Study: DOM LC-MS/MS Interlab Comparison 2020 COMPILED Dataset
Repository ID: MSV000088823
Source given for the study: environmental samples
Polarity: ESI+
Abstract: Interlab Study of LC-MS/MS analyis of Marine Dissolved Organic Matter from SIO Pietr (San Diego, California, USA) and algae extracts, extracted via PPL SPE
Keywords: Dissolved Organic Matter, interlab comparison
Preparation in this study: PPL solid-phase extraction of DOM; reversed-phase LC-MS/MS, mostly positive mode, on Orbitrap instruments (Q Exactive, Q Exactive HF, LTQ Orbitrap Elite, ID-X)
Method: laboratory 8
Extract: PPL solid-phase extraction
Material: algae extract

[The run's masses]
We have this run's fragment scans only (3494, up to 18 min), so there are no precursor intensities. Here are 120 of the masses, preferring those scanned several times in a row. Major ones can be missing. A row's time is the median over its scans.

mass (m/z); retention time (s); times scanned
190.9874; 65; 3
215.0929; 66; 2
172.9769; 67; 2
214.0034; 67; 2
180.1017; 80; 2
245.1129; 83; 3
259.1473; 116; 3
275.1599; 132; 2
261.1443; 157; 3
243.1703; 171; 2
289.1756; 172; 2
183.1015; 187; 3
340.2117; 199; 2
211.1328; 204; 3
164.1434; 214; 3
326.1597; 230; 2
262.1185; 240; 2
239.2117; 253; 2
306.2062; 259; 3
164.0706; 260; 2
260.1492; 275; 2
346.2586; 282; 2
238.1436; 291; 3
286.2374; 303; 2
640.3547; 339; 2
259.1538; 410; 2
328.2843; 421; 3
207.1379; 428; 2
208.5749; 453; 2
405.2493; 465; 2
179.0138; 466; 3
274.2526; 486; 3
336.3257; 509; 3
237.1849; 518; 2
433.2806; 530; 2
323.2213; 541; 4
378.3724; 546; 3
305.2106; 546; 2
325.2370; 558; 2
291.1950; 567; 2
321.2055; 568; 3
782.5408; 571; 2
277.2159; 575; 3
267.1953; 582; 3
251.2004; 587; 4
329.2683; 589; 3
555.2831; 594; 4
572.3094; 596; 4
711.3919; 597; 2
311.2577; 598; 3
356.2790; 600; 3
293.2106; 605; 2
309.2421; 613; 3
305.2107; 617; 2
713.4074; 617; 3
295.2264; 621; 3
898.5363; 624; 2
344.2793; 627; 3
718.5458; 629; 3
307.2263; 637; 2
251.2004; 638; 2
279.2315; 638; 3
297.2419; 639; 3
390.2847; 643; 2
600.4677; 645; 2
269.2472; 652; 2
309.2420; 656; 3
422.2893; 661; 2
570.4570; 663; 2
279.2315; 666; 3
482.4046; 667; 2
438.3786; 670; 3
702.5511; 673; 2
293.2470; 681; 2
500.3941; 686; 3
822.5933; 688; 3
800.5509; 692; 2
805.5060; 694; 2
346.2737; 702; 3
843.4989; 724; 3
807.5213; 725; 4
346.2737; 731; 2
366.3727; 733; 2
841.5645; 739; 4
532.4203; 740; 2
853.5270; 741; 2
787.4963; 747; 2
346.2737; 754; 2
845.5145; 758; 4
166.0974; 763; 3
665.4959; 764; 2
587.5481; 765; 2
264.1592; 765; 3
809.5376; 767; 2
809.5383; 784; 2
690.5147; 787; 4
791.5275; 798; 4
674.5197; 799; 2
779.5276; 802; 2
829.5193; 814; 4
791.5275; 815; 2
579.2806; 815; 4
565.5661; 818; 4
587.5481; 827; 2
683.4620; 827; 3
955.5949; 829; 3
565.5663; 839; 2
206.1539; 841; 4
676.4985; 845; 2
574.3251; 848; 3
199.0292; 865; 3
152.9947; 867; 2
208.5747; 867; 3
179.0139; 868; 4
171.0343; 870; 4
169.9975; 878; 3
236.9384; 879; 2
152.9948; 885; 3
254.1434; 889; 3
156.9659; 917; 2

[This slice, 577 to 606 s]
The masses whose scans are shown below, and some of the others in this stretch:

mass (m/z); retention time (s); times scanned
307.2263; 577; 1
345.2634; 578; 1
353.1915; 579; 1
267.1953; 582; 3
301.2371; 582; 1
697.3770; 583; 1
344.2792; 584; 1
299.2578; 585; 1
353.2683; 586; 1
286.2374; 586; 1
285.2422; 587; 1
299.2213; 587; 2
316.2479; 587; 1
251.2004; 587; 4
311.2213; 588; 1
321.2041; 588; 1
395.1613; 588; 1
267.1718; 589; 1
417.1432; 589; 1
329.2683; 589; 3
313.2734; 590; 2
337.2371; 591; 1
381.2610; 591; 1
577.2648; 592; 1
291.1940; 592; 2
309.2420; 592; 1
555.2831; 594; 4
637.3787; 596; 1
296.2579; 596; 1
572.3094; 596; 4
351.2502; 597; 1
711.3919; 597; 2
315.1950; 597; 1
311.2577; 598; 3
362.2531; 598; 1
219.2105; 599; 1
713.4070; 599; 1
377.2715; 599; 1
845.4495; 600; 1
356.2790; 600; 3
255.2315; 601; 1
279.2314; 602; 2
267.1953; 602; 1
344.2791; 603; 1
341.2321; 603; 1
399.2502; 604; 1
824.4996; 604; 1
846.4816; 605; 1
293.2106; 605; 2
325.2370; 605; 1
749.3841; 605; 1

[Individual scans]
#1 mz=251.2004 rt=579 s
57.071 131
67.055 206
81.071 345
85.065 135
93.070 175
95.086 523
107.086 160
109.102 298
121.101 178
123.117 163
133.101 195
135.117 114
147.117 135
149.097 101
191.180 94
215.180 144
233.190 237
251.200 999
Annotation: Fragment formulas: 233.190 C16H25O+, 133.101 C10H13+, 109.102 C8H13+, 95.086 C7H11+, 81.071 C6H9+, 67.055 C5H7+. Ion formula C16H27O2+; adduct and structure open. (p = 1.00) Class: Fatty Acyls.

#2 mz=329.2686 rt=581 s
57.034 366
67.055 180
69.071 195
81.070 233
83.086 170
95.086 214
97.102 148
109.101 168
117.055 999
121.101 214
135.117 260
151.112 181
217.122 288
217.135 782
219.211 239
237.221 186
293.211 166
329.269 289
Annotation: Assigned ions: 219.211 C16H27+, 135.117 C10H15+, 121.101 C9H13+, 117.055 C5H9O3+, 81.070 C6H9+, 57.034 C3H5O+. C19H37O4+; most likely C19H36O4 as [M+H]+. No structure assigned. (p = 0.77)

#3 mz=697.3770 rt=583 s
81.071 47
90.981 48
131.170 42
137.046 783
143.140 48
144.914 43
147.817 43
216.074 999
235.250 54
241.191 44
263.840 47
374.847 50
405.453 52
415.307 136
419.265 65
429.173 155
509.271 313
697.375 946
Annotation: Best ion formula, uncertain: C34H58NaO13+. This scan alone may not settle the call.

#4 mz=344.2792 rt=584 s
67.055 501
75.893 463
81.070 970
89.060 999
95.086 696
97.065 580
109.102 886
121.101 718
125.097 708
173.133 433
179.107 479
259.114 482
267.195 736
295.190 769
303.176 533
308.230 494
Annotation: Fragment formulas: 121.101 C9H13+, 109.102 C8H13+, 81.070 C6H9+. Ion formula C19H38NO4+; adduct and structure open. (p = 0.96)

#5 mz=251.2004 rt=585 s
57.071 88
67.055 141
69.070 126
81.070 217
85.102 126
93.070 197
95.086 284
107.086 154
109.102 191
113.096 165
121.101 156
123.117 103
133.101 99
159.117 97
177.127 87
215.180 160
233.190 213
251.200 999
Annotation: Assigned ions: 95.086 C7H11+, 81.070 C6H9+. Ion formula C16H27O2+; adduct and structure open. (p = 1.00)

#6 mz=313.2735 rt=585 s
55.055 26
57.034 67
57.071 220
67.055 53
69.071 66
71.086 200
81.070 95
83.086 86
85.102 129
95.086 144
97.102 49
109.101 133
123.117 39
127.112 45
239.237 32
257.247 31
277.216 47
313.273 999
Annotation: Probably MG 16:0, C19H38O4, as [M+H-H2O]+. (p = 0.82)

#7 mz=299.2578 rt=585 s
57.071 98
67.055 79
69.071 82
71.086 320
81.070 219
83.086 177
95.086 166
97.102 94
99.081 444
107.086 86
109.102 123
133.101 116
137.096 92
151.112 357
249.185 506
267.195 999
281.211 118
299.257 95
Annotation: Assigned product ions: 151.112 C10H15O+, 99.081 C6H11O+, 71.086 C5H11+. C18H35O3+; most likely C18H34O3 as [M+H]+. No structure assigned. (p = 0.77)

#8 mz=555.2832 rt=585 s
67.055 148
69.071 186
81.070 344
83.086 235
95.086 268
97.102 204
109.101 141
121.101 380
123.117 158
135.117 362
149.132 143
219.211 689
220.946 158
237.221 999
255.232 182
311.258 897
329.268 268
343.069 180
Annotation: Peaks explained: 311.258 C19H35O3+, 237.221 C16H29O+, 219.211 C16H27+, 121.101 C9H13+. C25H47O11S+; most likely C25H46O11S as [M+H]+. No structure assigned. (p = 0.86) Class: Glycerolipids.

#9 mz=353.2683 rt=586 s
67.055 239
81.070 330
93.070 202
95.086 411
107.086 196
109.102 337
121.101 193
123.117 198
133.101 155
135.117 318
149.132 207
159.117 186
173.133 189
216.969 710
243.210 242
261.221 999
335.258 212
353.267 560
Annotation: Losses from the precursor: H2O to 335.258. Assigned product ions: 261.221 C18H29O+, 109.102 C8H13+, 95.086 C7H11+, 81.070 C6H9+. A weak lead: MG 18:3, C21H36O4, [M+H]+. (p = 0.57)

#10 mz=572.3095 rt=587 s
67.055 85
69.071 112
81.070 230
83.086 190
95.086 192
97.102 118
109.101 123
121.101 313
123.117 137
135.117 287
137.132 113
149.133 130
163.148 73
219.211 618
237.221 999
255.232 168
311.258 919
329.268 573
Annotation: Comes out with scan 8, and the two masses fit one molecule, C25H46O11S, as [M+H]+ there and [M+NH4]+ here. Assigned product ions: 329.268 C19H37O4+, 311.258 C19H35O3+, 237.221 C16H29O+, 219.211 C16H27+, 135.117 C10H15+, 121.101 C9H13+. Probably SQMG 16:1, C25H46O11S, as [M+NH4]+. (p = 0.78)

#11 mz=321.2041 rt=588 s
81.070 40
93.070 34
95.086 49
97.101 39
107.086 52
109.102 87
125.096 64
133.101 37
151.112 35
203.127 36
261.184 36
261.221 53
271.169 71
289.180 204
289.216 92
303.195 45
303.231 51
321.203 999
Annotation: Losses from the precursor: H2O to 303.195, CH4O to 289.180, C2H4O2 to 261.184. Best ion formula, uncertain: C17H30NaO4+. This ion alone may not settle the call. (p = 0.85)

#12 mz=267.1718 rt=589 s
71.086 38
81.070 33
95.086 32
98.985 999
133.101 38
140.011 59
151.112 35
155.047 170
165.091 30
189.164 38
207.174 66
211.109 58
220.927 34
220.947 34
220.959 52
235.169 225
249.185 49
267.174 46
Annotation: Assigned product ions: 155.047 C4H12O4P+, 98.985 H4O4P+. Tentatively Tributyl phosphate, CCCCOP(=O)(OCCCC)OCCCC (C12H27O4P, [M+H]+). (p = 0.57). Class: Organic phosphoric acids and derivatives.
Ranked candidates for C12H27O4P [M+H]+:
Tributyl phosphate, CCCCOP(=O)(OCCCC)OCCCC: 0.57
Triisobutyl phosphate, CC(C)COP(=O)(OCC(C)C)OCC(C)C: 0.05
none of these: 0.38

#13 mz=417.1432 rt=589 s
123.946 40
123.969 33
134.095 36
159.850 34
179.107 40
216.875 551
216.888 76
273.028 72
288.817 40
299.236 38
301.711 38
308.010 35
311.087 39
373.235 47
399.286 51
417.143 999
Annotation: Ion formula C20H27NaO6P+; adduct and structure open. This ion alone may not settle the call.

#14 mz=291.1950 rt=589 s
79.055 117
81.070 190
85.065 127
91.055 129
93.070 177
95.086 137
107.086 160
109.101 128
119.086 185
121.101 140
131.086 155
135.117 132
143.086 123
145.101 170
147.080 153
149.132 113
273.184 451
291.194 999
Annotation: Losses from the precursor: H2O to 273.184. By mass alone: 145.101 C11H13+, 119.086 C9H11+, 107.086 C8H11+, 93.070 C7H9+, 81.070 C6H9+.

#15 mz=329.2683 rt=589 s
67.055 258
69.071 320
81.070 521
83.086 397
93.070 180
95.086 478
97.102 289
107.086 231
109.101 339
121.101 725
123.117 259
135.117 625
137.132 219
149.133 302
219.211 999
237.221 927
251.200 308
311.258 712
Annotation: Fragment formulas: 237.221 C16H29O+, 219.211 C16H27+, 121.101 C9H13+. Ion formula C19H37O4+; adduct and structure open. (p = 1.00) Class: Glycerolipids.

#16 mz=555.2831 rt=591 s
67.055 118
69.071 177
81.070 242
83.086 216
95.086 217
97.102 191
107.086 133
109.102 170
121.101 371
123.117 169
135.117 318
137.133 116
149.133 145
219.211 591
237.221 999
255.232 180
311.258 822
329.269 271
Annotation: Elutes with scan 10, and together they fit one molecule, C25H46O11S, as [M+NH4]+ there and [M+H]+ here. The ion is then C25H47O11S+.

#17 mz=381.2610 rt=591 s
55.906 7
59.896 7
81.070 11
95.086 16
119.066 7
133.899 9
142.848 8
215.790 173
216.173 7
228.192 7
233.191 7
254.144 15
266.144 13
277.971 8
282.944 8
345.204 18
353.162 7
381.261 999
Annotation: Best ion formula, uncertain: C20H38NaO5+. This ion alone may not settle the call.

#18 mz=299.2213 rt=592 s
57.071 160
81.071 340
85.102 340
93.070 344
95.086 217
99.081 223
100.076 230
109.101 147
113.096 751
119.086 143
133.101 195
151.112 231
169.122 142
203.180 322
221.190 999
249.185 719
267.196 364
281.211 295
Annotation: Fragments: 221.190 C15H25O+, 113.096 C7H13O+. C17H31O4+; most likely C17H30O4 as [M+H]+. No structure assigned. (p = 0.95)

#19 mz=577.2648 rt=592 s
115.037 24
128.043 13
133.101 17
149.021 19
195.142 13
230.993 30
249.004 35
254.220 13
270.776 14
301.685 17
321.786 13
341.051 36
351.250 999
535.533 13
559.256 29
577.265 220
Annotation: Elutes with scan 10, and together they fit one molecule, C25H46O11S, as [M+NH4]+ there and [M+Na]+ here. A weak lead: SQMG 16:1, C25H46O11S, [M+Na]+. (p = 0.54)

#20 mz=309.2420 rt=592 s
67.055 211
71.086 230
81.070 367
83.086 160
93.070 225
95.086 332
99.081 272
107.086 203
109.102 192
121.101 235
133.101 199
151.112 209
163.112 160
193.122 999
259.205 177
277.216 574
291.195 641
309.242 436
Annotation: Assigned product ions: 277.216 C18H29O2+, 193.122 C12H17O2+, 95.086 C7H11+, 81.070 C6H9+. Ion formula C19H33O3+; adduct and structure open. (p = 1.00) Class: Fatty Acyls.

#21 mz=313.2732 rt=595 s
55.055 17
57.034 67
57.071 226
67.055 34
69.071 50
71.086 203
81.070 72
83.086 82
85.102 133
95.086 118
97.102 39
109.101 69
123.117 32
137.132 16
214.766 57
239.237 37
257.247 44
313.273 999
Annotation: Assigned product ions: 71.086 C5H11+, 57.071 C4H9+. Probably MG 16:0, C19H38O4, as [M+H-H2O]+. (p = 0.84)

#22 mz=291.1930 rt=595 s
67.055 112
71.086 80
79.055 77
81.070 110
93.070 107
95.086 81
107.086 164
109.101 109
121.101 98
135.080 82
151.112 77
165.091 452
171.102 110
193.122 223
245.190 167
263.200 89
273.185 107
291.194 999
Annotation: By mass alone: 171.102 C9H15O3+, 109.101 C8H13+, 107.086 C8H11+, 93.070 C7H9+, 81.070 C6H9+.

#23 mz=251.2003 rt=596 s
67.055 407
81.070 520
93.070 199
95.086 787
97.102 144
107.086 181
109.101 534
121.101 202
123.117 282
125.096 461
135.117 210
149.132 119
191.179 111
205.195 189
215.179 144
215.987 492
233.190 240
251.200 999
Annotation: Fragment formulas: 109.101 C8H13+, 95.086 C7H11+. Ion formula C16H27O2+; adduct and structure open. (p = 1.00) Class: Fatty Acyls.

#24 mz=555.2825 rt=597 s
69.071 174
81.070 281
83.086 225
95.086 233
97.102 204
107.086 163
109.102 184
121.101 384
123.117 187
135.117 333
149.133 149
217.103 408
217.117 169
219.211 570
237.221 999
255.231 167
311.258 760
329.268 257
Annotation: Appears at about the same time as scan 10, and together they fit one molecule, C25H46O11S, as [M+NH4]+ there and [M+H]+ here. The ion is then C25H47O11S+.

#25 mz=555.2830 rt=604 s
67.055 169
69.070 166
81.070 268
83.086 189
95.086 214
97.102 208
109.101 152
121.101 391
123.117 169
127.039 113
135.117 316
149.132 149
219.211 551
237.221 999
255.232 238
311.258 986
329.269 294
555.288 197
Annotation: This mass peaks at the same time as that of scan 10, and together they fit one molecule, C25H46O11S, as [M+NH4]+ there and [M+H]+ here. That would make the ion C25H47O11S+.

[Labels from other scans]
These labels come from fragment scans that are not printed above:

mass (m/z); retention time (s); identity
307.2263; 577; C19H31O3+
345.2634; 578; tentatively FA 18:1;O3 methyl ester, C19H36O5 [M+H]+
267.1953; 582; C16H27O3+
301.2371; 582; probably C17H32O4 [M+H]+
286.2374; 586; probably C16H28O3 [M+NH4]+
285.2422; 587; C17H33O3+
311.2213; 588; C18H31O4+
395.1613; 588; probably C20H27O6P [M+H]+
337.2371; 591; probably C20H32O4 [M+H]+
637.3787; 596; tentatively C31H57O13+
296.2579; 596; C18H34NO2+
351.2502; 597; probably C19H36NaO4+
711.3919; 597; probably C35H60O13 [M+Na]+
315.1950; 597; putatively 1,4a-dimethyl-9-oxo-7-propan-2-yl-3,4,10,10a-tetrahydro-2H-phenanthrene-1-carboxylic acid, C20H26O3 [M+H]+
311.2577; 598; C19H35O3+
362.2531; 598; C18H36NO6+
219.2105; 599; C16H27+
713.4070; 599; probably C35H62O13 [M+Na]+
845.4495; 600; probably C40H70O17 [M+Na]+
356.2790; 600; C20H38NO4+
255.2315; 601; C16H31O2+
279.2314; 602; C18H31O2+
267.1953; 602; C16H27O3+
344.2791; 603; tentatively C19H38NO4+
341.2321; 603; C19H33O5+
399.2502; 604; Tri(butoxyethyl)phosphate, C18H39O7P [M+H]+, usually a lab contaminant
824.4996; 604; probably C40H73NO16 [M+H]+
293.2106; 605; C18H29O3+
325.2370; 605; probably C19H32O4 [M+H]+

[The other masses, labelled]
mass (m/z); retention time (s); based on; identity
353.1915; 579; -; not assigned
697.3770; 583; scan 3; tentatively C34H58NaO13+
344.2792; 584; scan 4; C19H38NO4+
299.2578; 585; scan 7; probably C18H34O3 [M+H]+
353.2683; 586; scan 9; tentatively MG 18:3, C21H36O4 [M+H]+
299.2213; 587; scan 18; probably C17H30O4 [M+H]+
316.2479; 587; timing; probably [M+NH4]+ of the molecule that gives 299.2213 (C17H30O4)
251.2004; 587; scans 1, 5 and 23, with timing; probably [M+H-H2O]+ of the molecule that gives 286.2374 (C16H28O3)
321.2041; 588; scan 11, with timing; probably [M+Na]+ of the molecule that gives 299.2213 (C17H30O4)
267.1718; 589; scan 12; tentatively Tributyl phosphate, C12H27O4P [M+H]+, usually a lab contaminant
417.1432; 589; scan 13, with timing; probably [M+Na]+ of the molecule that gives 395.1613 (C20H27O6P)
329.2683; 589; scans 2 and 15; probably C19H36O4 [M+H]+
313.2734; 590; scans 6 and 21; likely MG 16:0, C19H38O4 [M+H-H2O]+
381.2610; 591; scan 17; tentatively C20H38NaO5+
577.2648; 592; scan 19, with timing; probably [M+Na]+ of the molecule that gives 572.3094 (likely SQMG 16:1)
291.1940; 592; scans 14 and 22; not assigned
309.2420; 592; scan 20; C19H33O3+
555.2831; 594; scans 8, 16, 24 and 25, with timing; probably [M+H]+ of the molecule that gives 572.3094 (likely SQMG 16:1)
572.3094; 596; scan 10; likely SQMG 16:1, C25H46O11S [M+NH4]+
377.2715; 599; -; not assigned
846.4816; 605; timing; probably [M+Na]+ of the molecule that gives 824.4996 (C40H73NO16)
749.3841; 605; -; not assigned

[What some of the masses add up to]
- At 586 s, 2 masses probably come from one molecule, C16H28O3: 286.2374 [M+NH4]+ and 251.2004 [M+H-H2O]+.
- At 587 s, 3 masses probably come from one molecule, C17H30O4: 299.2213 [M+H]+, 321.2041 [M+Na]+ and 316.2479 [M+NH4]+.
- At 588 s, 2 masses probably come from one molecule, C20H27O6P: 395.1613 [M+H]+ and 417.1432 [M+Na]+.
- At 596 s, 3 masses probably come from one molecule, likely SQMG 16:1 (C25H46O11S): 572.3094 [M+NH4]+, 555.2831 [M+H]+ and 577.2648 [M+Na]+.
- At 604 s, 2 masses probably come from one molecule, C40H73NO16: 824.4996 [M+H]+ and 846.4816 [M+Na]+.